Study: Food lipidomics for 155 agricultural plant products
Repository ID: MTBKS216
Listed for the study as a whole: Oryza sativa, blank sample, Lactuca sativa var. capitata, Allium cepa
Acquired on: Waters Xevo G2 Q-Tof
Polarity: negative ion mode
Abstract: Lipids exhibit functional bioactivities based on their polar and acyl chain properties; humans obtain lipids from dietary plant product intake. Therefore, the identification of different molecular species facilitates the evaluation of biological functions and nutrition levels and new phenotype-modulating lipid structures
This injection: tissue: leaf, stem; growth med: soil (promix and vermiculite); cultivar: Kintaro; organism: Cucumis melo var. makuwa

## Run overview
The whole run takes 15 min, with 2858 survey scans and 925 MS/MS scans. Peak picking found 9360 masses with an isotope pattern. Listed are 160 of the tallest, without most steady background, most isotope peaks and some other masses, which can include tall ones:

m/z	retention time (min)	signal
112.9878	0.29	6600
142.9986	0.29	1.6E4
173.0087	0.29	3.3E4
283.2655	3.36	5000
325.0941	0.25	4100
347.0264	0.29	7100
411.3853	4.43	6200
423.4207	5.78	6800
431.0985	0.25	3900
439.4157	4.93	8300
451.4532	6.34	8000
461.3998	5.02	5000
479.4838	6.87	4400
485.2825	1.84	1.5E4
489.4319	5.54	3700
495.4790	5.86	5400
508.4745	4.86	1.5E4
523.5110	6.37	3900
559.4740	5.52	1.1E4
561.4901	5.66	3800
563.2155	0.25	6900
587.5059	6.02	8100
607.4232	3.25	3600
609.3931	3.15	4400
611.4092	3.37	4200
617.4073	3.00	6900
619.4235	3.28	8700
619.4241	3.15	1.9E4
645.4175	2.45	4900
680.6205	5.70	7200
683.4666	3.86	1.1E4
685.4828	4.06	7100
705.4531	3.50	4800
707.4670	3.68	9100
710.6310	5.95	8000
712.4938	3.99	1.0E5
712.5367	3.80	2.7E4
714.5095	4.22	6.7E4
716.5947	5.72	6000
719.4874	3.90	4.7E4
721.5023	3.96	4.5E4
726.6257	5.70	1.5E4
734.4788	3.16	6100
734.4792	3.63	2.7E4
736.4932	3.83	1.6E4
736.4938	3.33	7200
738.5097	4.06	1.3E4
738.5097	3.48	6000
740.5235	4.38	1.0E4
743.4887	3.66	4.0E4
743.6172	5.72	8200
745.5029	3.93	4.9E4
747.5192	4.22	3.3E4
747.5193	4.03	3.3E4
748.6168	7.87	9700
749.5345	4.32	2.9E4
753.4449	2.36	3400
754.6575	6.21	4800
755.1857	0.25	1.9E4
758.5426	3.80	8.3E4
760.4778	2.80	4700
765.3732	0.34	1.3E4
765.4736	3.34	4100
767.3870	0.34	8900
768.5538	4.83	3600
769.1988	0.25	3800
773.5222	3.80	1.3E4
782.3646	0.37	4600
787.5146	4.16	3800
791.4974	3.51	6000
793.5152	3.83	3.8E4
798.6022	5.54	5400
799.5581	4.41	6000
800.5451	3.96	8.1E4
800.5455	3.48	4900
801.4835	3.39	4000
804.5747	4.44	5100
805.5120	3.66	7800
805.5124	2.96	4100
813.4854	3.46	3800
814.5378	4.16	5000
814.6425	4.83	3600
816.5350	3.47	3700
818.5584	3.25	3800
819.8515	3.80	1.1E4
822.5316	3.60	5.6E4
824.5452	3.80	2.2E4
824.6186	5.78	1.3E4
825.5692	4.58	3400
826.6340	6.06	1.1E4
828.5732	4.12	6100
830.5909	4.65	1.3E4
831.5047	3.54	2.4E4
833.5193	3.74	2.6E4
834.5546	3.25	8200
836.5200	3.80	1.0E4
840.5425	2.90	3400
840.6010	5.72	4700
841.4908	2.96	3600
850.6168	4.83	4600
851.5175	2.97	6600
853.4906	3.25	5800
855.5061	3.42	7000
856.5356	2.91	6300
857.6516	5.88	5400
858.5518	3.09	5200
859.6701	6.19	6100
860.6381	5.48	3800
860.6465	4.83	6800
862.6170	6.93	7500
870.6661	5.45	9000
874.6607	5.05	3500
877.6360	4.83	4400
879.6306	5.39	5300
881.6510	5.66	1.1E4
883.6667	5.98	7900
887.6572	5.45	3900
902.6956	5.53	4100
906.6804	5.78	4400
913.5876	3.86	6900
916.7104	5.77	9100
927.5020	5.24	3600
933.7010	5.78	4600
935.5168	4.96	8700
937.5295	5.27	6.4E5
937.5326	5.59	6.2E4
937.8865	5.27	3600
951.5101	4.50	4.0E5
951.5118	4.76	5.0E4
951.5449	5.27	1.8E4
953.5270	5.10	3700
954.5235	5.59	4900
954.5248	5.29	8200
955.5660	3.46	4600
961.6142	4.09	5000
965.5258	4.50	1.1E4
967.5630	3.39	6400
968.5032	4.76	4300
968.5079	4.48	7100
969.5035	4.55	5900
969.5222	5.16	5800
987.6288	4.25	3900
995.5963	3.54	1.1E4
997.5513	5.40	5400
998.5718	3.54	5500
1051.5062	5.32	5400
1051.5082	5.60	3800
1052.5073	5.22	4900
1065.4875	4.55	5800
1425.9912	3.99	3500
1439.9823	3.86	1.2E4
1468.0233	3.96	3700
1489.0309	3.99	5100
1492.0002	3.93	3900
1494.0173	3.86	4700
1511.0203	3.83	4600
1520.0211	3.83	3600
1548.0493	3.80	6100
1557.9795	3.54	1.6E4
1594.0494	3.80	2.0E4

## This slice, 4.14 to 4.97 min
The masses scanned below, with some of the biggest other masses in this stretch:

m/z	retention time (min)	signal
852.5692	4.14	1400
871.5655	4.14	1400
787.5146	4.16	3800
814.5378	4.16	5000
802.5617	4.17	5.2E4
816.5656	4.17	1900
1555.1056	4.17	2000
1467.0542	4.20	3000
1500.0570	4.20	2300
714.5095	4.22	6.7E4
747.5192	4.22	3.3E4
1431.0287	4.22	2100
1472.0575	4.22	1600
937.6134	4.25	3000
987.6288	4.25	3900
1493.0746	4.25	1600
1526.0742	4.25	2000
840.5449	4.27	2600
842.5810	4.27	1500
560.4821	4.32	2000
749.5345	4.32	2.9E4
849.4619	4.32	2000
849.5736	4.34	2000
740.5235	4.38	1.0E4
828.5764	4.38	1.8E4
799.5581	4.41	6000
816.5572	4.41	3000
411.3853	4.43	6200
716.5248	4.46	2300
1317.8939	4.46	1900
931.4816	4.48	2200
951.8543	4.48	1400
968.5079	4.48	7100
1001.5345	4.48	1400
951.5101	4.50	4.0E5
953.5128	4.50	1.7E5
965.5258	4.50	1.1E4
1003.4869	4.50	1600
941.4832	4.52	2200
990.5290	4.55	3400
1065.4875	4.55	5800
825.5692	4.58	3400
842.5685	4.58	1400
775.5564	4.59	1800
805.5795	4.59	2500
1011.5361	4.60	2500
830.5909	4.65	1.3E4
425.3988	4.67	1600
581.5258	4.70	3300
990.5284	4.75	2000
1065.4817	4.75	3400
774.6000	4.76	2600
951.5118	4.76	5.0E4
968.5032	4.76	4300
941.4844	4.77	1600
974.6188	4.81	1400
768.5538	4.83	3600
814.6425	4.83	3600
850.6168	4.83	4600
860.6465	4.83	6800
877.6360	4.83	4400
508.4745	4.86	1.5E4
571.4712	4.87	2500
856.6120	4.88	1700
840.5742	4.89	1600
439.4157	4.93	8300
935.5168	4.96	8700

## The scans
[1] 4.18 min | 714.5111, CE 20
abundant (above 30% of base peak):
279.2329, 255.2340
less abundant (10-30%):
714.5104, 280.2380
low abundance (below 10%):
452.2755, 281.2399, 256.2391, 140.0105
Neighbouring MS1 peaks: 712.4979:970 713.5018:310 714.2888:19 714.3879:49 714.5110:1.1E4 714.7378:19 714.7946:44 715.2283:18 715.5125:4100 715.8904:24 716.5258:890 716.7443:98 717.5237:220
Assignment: Lipid: PE 16:0_18:2 (C39H74NO8P, [M-H]-). Chain lengths come from the fragments; sn-positions and double-bond positions are open.
Peak assignments: m/z 255.2340 C16H31O2-; m/z 279.2329 C18H31O2-; m/z 452.2755 C21H43NO7P-; m/z 714.5104 C39H73NO8P- precursor

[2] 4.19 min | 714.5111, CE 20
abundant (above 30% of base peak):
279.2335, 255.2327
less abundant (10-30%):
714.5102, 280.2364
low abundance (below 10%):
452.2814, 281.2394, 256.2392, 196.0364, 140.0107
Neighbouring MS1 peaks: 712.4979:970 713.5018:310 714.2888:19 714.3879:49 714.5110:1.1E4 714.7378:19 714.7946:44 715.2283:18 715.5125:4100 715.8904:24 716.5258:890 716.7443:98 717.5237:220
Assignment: Fragments are those of a phosphatidylethanolamine. Mass fits PE 16:0_18:2, C39H74NO8P, as [M-H]-.
Peak assignments: m/z 255.2327 C16H31O2-; m/z 279.2335 C18H31O2-; m/z 452.2814 C21H43NO7P-; m/z 714.5102 C39H73NO8P- precursor

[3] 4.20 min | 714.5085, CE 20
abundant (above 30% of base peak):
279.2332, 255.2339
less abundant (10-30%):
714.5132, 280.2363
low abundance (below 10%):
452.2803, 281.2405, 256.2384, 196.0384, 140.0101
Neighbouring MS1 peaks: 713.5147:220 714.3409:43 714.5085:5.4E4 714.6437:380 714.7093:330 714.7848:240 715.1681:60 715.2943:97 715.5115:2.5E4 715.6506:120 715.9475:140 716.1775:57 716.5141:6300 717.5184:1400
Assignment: Lipid: PE 16:0_18:2 (C39H74NO8P, [M-H]-). Double-bond positions are not determined.
Peak assignments: m/z 255.2339 C16H31O2-; m/z 279.2332 C18H31O2-; m/z 714.5132 C39H73NO8P- precursor

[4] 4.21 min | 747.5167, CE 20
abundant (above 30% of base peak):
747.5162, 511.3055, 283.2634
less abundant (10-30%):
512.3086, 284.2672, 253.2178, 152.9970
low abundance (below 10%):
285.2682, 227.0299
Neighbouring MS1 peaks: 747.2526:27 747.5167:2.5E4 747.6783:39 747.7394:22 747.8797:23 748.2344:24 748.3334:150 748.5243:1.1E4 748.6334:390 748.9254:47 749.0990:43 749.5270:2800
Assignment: PG 16:1_18:0, C40H77O10P, [M-H]-; phosphatidylglycerol (or its isomer BMP) by its class-specific fragments. Double-bond positions are not determined.
Peak assignments: m/z 152.9970 C3H6O5P-; m/z 253.2178 C16H29O2-; m/z 283.2634 C18H35O2-; m/z 511.3055 C24H48O9P-; m/z 747.5162 C40H76O10P- precursor

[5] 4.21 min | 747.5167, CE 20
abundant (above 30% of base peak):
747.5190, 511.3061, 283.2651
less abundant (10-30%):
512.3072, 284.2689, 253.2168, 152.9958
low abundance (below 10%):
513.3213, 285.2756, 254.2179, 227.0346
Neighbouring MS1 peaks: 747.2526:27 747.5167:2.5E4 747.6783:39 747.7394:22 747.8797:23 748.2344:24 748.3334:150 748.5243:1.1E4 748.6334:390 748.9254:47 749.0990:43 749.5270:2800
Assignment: PG 16:1_18:0, C40H77O10P, [M-H]-; phosphatidylglycerol (or its isomer BMP) by its class-specific fragments.
Peak assignments: m/z 152.9958 C3H6O5P-; m/z 253.2168 C16H29O2-; m/z 283.2651 C18H35O2-; m/z 511.3061 C24H48O9P-; m/z 747.5190 C40H76O10P- precursor

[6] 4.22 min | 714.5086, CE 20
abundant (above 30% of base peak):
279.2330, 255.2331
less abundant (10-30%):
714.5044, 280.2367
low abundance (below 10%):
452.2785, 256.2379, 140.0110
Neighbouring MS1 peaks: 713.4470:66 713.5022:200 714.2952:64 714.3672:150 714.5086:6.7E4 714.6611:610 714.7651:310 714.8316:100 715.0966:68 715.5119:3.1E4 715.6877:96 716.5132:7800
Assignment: [M-H]- of PE 16:0_18:2, C39H74NO8P (rule-based lipid annotation). Double-bond positions are not determined.
Peak assignments: m/z 255.2331 C16H31O2-; m/z 279.2330 C18H31O2-; m/z 714.5044 C39H73NO8P- precursor

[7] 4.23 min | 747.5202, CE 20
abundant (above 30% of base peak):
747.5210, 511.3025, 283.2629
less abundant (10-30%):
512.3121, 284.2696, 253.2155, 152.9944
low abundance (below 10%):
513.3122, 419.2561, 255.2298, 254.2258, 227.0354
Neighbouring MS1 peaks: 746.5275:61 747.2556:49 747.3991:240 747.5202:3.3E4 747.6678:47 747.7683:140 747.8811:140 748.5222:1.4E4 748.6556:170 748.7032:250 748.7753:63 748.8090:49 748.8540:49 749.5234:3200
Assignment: Level 3: PG 16:1_18:0 | C40H77O10P | [M-H]-.
Peak assignments: m/z 152.9944 C3H6O5P-; m/z 227.0354 C13H7O4-; m/z 253.2155 C16H29O2-; m/z 283.2629 C18H35O2-; m/z 511.3025 C24H48O9P-; m/z 747.5210 C40H76O10P- precursor

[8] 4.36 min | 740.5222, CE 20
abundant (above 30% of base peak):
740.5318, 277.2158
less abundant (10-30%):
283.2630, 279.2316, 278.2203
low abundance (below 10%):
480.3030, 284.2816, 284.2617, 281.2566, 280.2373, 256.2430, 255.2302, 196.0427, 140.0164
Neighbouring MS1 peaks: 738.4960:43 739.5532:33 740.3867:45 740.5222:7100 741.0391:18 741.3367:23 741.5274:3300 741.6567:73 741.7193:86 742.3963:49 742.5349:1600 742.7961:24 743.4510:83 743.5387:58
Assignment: A weak lead: PE 36:3, C41H76NO8P, [M-H]-.
Peak assignments: m/z 277.2158 C18H29O2-; m/z 279.2316 C18H31O2-; m/z 283.2630 C18H35O2-; m/z 740.5318 C41H75NO8P- precursor

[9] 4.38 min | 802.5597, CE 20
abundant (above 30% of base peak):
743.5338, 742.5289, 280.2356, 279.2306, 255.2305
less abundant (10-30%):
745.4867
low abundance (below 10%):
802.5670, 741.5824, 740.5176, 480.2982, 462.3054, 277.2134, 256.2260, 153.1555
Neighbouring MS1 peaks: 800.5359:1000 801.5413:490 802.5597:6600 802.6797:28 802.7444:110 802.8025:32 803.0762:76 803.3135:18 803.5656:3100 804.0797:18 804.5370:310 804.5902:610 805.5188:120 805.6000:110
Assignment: The ion is C43H81NO10P-. Much of the strong signal is not assigned to this ion.

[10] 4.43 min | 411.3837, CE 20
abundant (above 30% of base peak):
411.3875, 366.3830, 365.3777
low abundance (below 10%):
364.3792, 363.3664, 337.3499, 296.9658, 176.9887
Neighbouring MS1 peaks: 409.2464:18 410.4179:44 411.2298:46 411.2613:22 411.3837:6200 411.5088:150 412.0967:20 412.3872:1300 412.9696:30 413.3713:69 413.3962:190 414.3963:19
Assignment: The ion is C26H51O3-. Class: Fatty Acyls.
Peak assignments: m/z 337.3499 C23H45O- (loss of C3H6O2); m/z 363.3664 C25H47O- (loss of CH4O2); m/z 365.3777 C25H49O- (loss of CH2O2); m/z 411.3875 C26H51O3- precursor

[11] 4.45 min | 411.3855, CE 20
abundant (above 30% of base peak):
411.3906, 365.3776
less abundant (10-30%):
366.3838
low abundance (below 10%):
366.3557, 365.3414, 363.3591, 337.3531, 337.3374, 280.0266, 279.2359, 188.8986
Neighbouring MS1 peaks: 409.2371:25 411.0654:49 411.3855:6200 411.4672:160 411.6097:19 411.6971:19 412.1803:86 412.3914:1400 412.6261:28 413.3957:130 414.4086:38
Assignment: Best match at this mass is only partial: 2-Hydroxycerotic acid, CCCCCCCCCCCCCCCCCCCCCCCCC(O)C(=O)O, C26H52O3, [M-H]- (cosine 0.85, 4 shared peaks). Tentative formulas, best first: C26H51O3- 0.90. Under C26H51O3-: peaks explained: 365.3776 C25H49O-, 365.3414 C24H45O2-. Losses from the precursor: CH2O2 to 365.3776.

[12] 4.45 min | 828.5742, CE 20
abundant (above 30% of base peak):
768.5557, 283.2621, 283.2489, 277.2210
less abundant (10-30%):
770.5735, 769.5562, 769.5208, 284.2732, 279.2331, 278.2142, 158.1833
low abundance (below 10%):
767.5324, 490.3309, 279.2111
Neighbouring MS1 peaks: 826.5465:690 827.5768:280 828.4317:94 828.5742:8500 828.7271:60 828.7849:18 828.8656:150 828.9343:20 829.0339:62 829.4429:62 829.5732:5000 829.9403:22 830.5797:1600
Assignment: A weak lead: PC 36:3, C44H82NO8P, [M+HCOO]-.
Peak assignments: m/z 278.2142 C17H28NO2-; m/z 279.2331 C18H31O2-; m/z 283.2621 C18H35O2-; m/z 490.3309 C25H49NO6P-; m/z 768.5557 C43H79NO8P- (loss of C2H4O2)

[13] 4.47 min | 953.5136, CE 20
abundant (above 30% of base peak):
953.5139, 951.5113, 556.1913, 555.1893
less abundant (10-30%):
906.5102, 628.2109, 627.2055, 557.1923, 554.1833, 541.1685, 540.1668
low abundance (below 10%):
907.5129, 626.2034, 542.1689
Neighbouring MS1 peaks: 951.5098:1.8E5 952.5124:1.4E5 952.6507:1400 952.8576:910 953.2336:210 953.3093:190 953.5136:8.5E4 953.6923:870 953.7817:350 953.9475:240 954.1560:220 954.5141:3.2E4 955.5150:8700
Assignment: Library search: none. No confident formula. Losses from the precursor: CH2O2 to 907.5129.

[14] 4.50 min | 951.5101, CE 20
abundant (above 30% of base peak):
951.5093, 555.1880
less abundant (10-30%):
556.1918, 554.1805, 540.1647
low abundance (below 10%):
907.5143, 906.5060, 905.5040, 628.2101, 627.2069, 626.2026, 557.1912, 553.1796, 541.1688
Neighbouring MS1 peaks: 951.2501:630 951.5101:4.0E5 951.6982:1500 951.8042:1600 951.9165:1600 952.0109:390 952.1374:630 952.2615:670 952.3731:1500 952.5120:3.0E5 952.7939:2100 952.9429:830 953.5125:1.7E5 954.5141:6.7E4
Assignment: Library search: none. No confident formula. Losses from the precursor: CO2 to 907.5143, CH2O2 to 905.5040.

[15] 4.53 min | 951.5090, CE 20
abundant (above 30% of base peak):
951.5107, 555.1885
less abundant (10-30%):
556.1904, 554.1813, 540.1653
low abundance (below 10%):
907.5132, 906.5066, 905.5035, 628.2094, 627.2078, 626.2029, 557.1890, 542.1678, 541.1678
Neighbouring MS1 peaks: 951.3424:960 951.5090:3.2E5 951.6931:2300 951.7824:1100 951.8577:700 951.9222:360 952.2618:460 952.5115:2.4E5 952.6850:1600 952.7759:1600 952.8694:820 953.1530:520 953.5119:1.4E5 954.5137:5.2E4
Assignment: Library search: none. No confident formula. Losses from the precursor: CO2 to 907.5132, CH2O2 to 905.5035.

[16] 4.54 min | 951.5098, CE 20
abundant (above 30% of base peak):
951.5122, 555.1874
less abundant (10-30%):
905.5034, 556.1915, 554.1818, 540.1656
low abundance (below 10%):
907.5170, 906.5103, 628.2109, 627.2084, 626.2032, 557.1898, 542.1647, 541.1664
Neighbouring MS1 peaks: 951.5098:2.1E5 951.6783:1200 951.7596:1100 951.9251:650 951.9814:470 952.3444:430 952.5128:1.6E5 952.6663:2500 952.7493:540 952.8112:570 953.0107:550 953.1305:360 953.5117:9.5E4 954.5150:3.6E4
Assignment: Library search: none. No confident formula. Losses from the precursor: CO2 to 907.5170, CH2O2 to 905.5034.

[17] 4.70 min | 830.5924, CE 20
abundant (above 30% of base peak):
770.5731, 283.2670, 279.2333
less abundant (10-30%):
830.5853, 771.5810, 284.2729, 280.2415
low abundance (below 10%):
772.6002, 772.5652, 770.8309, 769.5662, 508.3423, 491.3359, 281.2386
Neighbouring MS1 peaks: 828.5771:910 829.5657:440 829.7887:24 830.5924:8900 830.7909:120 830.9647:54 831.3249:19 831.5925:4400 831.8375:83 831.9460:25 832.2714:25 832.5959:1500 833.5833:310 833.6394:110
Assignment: The fragments point to phosphatidylcholine: PC 18:0_18:2, C44H84NO8P, [M+HCOO]-. Double-bond positions are not determined.
Peak assignments: m/z 279.2333 C18H31O2-; m/z 491.3359 C29H47O6-; m/z 508.3423 C25H51NO7P-; m/z 770.5731 C43H81NO8P- (loss of C2H4O2); m/z 830.5853 C45H85NO10P- precursor

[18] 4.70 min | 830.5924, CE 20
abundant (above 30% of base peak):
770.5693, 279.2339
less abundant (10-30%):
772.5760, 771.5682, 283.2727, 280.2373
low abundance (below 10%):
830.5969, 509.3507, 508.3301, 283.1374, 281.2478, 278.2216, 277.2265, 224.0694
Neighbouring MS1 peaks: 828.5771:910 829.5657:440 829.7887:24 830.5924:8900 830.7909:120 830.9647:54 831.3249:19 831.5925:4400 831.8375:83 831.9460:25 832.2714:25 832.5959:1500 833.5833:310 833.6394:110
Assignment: Ion C45H85NO10P-, likely [M+HCOO]- of C44H84NO8P; structure open. Class: Glycerophospholipids.
Peak assignments: m/z 279.2339 C18H31O2-; m/z 281.2478 C18H33O2-; m/z 770.5693 C43H81NO8P- (loss of C2H4O2); m/z 830.5969 C45H85NO10P- precursor

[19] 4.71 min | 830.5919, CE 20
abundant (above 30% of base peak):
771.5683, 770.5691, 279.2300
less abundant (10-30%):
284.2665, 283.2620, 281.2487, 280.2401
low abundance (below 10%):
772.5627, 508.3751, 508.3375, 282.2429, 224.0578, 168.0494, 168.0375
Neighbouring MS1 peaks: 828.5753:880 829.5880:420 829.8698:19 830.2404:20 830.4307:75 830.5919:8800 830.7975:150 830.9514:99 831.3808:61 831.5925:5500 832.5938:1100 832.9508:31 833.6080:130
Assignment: [M+HCOO]- of PC 36:2, C44H84NO8P (rule-based lipid annotation). Only the total of carbons and double bonds is known.
Peak assignments: m/z 224.0578 C10H10NO5-; m/z 279.2300 C18H31O2-; m/z 281.2487 C18H33O2-; m/z 283.2620 C18H35O2-; m/z 508.3375 C25H51NO7P-; m/z 770.5691 C43H81NO8P- (loss of C2H4O2)

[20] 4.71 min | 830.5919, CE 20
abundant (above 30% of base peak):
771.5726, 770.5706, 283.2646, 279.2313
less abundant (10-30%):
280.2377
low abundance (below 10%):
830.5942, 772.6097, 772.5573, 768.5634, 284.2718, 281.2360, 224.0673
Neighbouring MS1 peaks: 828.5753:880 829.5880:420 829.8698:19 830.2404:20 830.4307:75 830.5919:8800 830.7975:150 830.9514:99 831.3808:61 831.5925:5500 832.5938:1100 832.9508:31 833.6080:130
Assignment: Level 3: PC 18:0_18:2 | C44H84NO8P | [M+HCOO]-.
Peak assignments: m/z 279.2313 C18H31O2-; m/z 283.2646 C18H35O2-; m/z 770.5706 C43H81NO8P- (loss of C2H4O2); m/z 830.5942 C45H85NO10P- precursor

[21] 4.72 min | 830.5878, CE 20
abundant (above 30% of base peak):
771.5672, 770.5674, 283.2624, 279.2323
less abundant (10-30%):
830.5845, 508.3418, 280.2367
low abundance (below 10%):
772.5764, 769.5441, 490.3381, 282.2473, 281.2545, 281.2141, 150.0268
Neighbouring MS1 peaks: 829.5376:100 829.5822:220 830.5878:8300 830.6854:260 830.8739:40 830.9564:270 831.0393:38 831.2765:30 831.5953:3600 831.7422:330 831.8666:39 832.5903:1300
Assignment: Ion C45H85NO10P-, likely [M+HCOO]- of C44H84NO8P; structure open.
Peak assignments: m/z 279.2323 C18H31O2-; m/z 283.2624 C18H35O2-; m/z 508.3418 C25H51NO7P-; m/z 769.5441 C43H78O9P- (loss of C2H7NO); m/z 770.5674 C43H81NO8P- (loss of C2H4O2); m/z 830.5845 C45H85NO10P- precursor

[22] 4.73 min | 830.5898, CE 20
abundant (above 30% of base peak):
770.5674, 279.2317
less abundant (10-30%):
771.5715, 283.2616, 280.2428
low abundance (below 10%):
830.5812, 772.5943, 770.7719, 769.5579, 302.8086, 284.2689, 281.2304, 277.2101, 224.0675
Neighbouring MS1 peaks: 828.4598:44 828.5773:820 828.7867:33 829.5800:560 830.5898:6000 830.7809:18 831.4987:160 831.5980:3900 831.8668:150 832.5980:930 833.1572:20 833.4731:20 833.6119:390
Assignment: phosphatidylcholine; PC 18:0_18:2; C44H84NO8P; [M+HCOO]-.
Peak assignments: m/z 224.0675 C7H15NO5P-; m/z 279.2317 C18H31O2-; m/z 283.2616 C18H35O2-; m/z 770.5674 C43H81NO8P- (loss of C2H4O2)

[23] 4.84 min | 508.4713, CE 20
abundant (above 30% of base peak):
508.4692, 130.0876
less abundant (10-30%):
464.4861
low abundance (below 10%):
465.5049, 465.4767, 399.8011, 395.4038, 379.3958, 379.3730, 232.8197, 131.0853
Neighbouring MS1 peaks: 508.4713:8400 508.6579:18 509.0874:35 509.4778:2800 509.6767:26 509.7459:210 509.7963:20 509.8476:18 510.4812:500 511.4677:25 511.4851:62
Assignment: Ion C32H62NO3-, likely [M-H]- of C32H63NO3; structure open.
Peak assignments: m/z 130.0876 C6H12NO2-; m/z 131.0853 C10H11-; m/z 464.4861 C31H62NO- (loss of CO2); m/z 508.4692 C32H62NO3- precursor
Candidates for C32H63NO3 [M-H]-, with the chance of each: 2-(hexacosanoylamino)-4-methylpentanoic acid, CCCCCCCCCCCCCCCCCCCCCCCCCC(=O)NC(CC(C)C)C(=O)O (in silico), p=0.16; 2-(hexacosanoylamino)-3-methylpentanoic acid, CCCCCCCCCCCCCCCCCCCCCCCCCC(=O)NC(C(=O)O)C(C)CC (in silico), p=0.09; none of these, p=0.75

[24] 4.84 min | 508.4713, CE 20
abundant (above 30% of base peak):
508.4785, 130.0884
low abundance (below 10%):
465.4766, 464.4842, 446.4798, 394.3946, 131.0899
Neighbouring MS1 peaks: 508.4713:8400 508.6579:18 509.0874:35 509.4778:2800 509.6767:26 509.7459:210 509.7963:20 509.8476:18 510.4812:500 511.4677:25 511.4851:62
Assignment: Ion C32H62NO3-, likely [M-H]- of C32H63NO3; structure open. Class: Carboxylic acids and derivatives.
Peak assignments: m/z 130.0884 C6H12NO2-; m/z 464.4842 C31H62NO- (loss of CO2); m/z 508.4785 C32H62NO3- precursor
Candidates for C32H63NO3 [M-H]-, with the chance of each: 2-(hexacosanoylamino)-4-methylpentanoic acid, CCCCCCCCCCCCCCCCCCCCCCCCCC(=O)NC(CC(C)C)C(=O)O (in silico), p=0.16; 2-(hexacosanoylamino)-3-methylpentanoic acid, CCCCCCCCCCCCCCCCCCCCCCCCCC(=O)NC(C(=O)O)C(C)CC (in silico), p=0.09; none of these, p=0.75

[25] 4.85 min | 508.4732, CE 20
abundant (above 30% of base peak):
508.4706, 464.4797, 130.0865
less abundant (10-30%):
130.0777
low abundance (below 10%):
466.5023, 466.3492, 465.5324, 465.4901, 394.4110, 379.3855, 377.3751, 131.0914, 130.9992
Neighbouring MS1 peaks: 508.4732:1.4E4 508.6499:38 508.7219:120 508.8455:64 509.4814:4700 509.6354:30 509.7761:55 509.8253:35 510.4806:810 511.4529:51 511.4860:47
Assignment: Ion C32H62NO3-, likely [M-H]- of C32H63NO3; structure open. Class: Carboxylic acids and derivatives.
Peak assignments: m/z 130.0865 C6H12NO2-; m/z 377.3751 C26H49O- (loss of C6H13NO2); m/z 464.4797 C31H62NO- (loss of CO2); m/z 508.4706 C32H62NO3- precursor
Candidates for C32H63NO3 [M-H]-, with the chance of each: 2-(hexacosanoylamino)-4-methylpentanoic acid, CCCCCCCCCCCCCCCCCCCCCCCCCC(=O)NC(CC(C)C)C(=O)O (in silico), p=0.16; 2-(hexacosanoylamino)-3-methylpentanoic acid, CCCCCCCCCCCCCCCCCCCCCCCCCC(=O)NC(C(=O)O)C(C)CC (in silico), p=0.09; none of these, p=0.75

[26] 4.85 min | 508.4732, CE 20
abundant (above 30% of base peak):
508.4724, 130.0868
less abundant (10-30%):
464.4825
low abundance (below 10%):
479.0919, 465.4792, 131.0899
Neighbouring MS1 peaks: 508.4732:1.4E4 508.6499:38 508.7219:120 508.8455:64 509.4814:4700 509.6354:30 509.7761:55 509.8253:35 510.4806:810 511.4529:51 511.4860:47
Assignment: Ion C32H62NO3-, likely [M-H]- of C32H63NO3; structure open. Class: Carboxylic acids and derivatives.
Peak assignments: m/z 130.0868 C6H12NO2-; m/z 464.4825 C31H62NO- (loss of CO2); m/z 508.4724 C32H62NO3- precursor
Candidates for C32H63NO3 [M-H]-, with the chance of each: 2-(hexacosanoylamino)-4-methylpentanoic acid, CCCCCCCCCCCCCCCCCCCCCCCCCC(=O)NC(CC(C)C)C(=O)O (in silico), p=0.16; 2-(hexacosanoylamino)-3-methylpentanoic acid, CCCCCCCCCCCCCCCCCCCCCCCCCC(=O)NC(C(=O)O)C(C)CC (in silico), p=0.09; none of these, p=0.75

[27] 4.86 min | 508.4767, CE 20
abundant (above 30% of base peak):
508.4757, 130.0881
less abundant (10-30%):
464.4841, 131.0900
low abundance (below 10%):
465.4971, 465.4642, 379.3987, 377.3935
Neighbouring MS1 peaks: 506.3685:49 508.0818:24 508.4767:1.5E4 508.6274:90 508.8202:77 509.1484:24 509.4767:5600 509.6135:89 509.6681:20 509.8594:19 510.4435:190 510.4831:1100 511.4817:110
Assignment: Ion C32H62NO3-, likely [M-H]- of C32H63NO3; structure open. Class: Carboxylic acids and derivatives.
Peak assignments: m/z 130.0881 C6H12NO2-; m/z 464.4841 C31H62NO- (loss of CO2); m/z 508.4757 C32H62NO3- precursor
Candidates for C32H63NO3 [M-H]-, with the chance of each: 2-(hexacosanoylamino)-4-methylpentanoic acid, CCCCCCCCCCCCCCCCCCCCCCCCCC(=O)NC(CC(C)C)C(=O)O (in silico), p=0.16; 2-(hexacosanoylamino)-3-methylpentanoic acid, CCCCCCCCCCCCCCCCCCCCCCCCCC(=O)NC(C(=O)O)C(C)CC (in silico), p=0.09; none of these, p=0.75

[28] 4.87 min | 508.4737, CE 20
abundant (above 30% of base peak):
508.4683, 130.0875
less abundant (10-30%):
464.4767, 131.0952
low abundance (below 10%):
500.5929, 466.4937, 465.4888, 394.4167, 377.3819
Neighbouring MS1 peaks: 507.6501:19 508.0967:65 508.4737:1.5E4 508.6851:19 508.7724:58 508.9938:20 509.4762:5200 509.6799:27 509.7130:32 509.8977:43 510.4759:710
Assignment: Ion C32H62NO3-, likely [M-H]- of C32H63NO3; structure open.
Peak assignments: m/z 130.0875 C6H12NO2-; m/z 508.4683 C32H62NO3- precursor
Candidates for C32H63NO3 [M-H]-, with the chance of each: 2-(hexacosanoylamino)-4-methylpentanoic acid, CCCCCCCCCCCCCCCCCCCCCCCCCC(=O)NC(CC(C)C)C(=O)O (in silico), p=0.16; 2-(hexacosanoylamino)-3-methylpentanoic acid, CCCCCCCCCCCCCCCCCCCCCCCCCC(=O)NC(C(=O)O)C(C)CC (in silico), p=0.09; none of these, p=0.75

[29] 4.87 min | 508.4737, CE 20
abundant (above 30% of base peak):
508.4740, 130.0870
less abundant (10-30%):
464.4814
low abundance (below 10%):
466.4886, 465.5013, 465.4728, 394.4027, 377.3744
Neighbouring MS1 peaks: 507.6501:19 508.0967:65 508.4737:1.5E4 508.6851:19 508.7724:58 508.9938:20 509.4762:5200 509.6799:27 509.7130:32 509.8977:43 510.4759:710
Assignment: Ion C32H62NO3-, likely [M-H]- of C32H63NO3; structure open. Class: Carboxylic acids and derivatives.
Peak assignments: m/z 130.0870 C6H12NO2-; m/z 464.4814 C31H62NO- (loss of CO2); m/z 508.4740 C32H62NO3- precursor
Candidates for C32H63NO3 [M-H]-, with the chance of each: 2-(hexacosanoylamino)-4-methylpentanoic acid, CCCCCCCCCCCCCCCCCCCCCCCCCC(=O)NC(CC(C)C)C(=O)O (in silico), p=0.16; 2-(hexacosanoylamino)-3-methylpentanoic acid, CCCCCCCCCCCCCCCCCCCCCCCCCC(=O)NC(C(=O)O)C(C)CC (in silico), p=0.09; none of these, p=0.75

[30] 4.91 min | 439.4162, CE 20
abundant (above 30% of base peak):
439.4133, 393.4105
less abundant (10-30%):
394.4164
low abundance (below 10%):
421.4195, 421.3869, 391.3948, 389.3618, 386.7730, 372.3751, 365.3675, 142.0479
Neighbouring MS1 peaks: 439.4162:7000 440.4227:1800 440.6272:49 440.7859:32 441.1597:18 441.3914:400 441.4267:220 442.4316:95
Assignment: The ion is C28H55O3-.
Peak assignments: m/z 391.3948 C27H51O- (loss of CH4O2); m/z 393.4105 C27H53O- (loss of CH2O2); m/z 439.4133 C28H55O3- precursor

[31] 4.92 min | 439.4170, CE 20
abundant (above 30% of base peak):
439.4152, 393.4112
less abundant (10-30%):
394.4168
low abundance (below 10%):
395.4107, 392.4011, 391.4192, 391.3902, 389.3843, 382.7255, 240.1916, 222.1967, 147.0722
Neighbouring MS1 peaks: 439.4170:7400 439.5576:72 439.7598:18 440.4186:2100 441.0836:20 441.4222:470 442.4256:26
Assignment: The ion is C28H55O3-.
Peak assignments: m/z 393.4112 C27H53O- (loss of CH2O2); m/z 439.4152 C28H55O3- precursor

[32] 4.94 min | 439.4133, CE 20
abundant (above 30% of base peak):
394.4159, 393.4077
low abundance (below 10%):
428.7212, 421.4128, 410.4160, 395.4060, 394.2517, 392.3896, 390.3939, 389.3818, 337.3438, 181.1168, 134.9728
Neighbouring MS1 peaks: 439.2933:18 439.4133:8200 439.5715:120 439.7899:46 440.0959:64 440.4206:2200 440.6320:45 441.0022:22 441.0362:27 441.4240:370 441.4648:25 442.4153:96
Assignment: Level 2: 2-Hydroxyoctacosanoic acid | C28H56O3 | [M-H]- | CCCCCCCCCCCCCCCCCCCCCCCCCCC(O)C(=O)O The spectrum does not place double bonds or branches.
Peak assignments: m/z 389.3818 C27H49O-; m/z 393.4077 C27H53O- (loss of CH2O2)

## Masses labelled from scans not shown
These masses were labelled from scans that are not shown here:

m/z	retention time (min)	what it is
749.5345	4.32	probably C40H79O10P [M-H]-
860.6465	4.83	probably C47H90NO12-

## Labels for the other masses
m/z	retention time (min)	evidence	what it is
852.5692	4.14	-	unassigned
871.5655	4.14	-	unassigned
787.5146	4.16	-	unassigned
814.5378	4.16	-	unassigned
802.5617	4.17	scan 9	probably C43H81NO10P- (the spectrum may be mixed)
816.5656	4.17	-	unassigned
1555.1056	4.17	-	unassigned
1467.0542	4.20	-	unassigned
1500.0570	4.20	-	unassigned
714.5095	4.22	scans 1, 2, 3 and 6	PE 16:0_18:2, C39H74NO8P [M-H]-
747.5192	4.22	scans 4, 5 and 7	PG 16:1_18:0 or its isomer BMP, C40H77O10P [M-H]-
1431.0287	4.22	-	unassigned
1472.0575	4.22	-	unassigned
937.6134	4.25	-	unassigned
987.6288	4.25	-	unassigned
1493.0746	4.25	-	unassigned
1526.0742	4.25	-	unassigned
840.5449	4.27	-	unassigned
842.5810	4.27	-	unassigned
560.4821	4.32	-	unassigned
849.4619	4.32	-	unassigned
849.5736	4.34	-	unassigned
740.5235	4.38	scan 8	tentatively PE 36:3, C41H76NO8P [M-H]-
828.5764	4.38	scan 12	tentatively PC 36:3, C44H82NO8P [M+HCOO]-
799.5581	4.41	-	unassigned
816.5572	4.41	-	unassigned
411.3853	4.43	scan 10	C26H51O3-
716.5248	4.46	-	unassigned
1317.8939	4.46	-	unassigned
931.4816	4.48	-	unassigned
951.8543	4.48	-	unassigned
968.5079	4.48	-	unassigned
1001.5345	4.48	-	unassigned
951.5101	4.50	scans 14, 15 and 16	unassigned
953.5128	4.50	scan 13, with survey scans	probably an isotope peak of 951.5101
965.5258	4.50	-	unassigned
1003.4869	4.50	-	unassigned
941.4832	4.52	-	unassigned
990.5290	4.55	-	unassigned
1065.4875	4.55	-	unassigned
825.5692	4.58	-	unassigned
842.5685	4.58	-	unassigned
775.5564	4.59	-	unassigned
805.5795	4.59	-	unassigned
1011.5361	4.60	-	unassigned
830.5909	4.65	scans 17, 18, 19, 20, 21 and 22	PC 18:0_18:2, C44H84NO8P [M+HCOO]-
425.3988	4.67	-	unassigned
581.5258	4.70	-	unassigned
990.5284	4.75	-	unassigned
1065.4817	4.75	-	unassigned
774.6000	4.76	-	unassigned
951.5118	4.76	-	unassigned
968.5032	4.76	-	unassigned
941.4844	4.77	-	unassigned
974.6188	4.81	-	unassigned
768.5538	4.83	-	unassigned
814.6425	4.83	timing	probably [M-H]- of the molecule that gives 860.6465 (C46H89NO10)
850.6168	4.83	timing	probably [M+Cl]- of the molecule that gives 860.6465 (C46H89NO10)
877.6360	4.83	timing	probably [M+NO3]- of the molecule that gives 860.6465 (C46H89NO10)
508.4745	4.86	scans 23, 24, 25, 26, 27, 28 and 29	probably C32H63NO3 [M-H]-
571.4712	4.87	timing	probably [M+NO3]- of the molecule that gives 508.4745 (C32H63NO3)
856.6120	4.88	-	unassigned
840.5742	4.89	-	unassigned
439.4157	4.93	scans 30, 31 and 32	putatively 2-Hydroxyoctacosanoic acid or an isomer, C28H56O3 [M-H]-
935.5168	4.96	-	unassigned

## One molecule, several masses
- At 4.83 min, 4 masses probably come from one molecule, C46H89NO10: 860.6465 [M+HCOO]-, 814.6425 [M-H]-, 850.6168 [M+Cl]- and 877.6360 [M+NO3]-.
- At 4.86 min, 2 masses probably come from one molecule, C32H63NO3: 508.4745 [M-H]- and 571.4712 [M+NO3]-.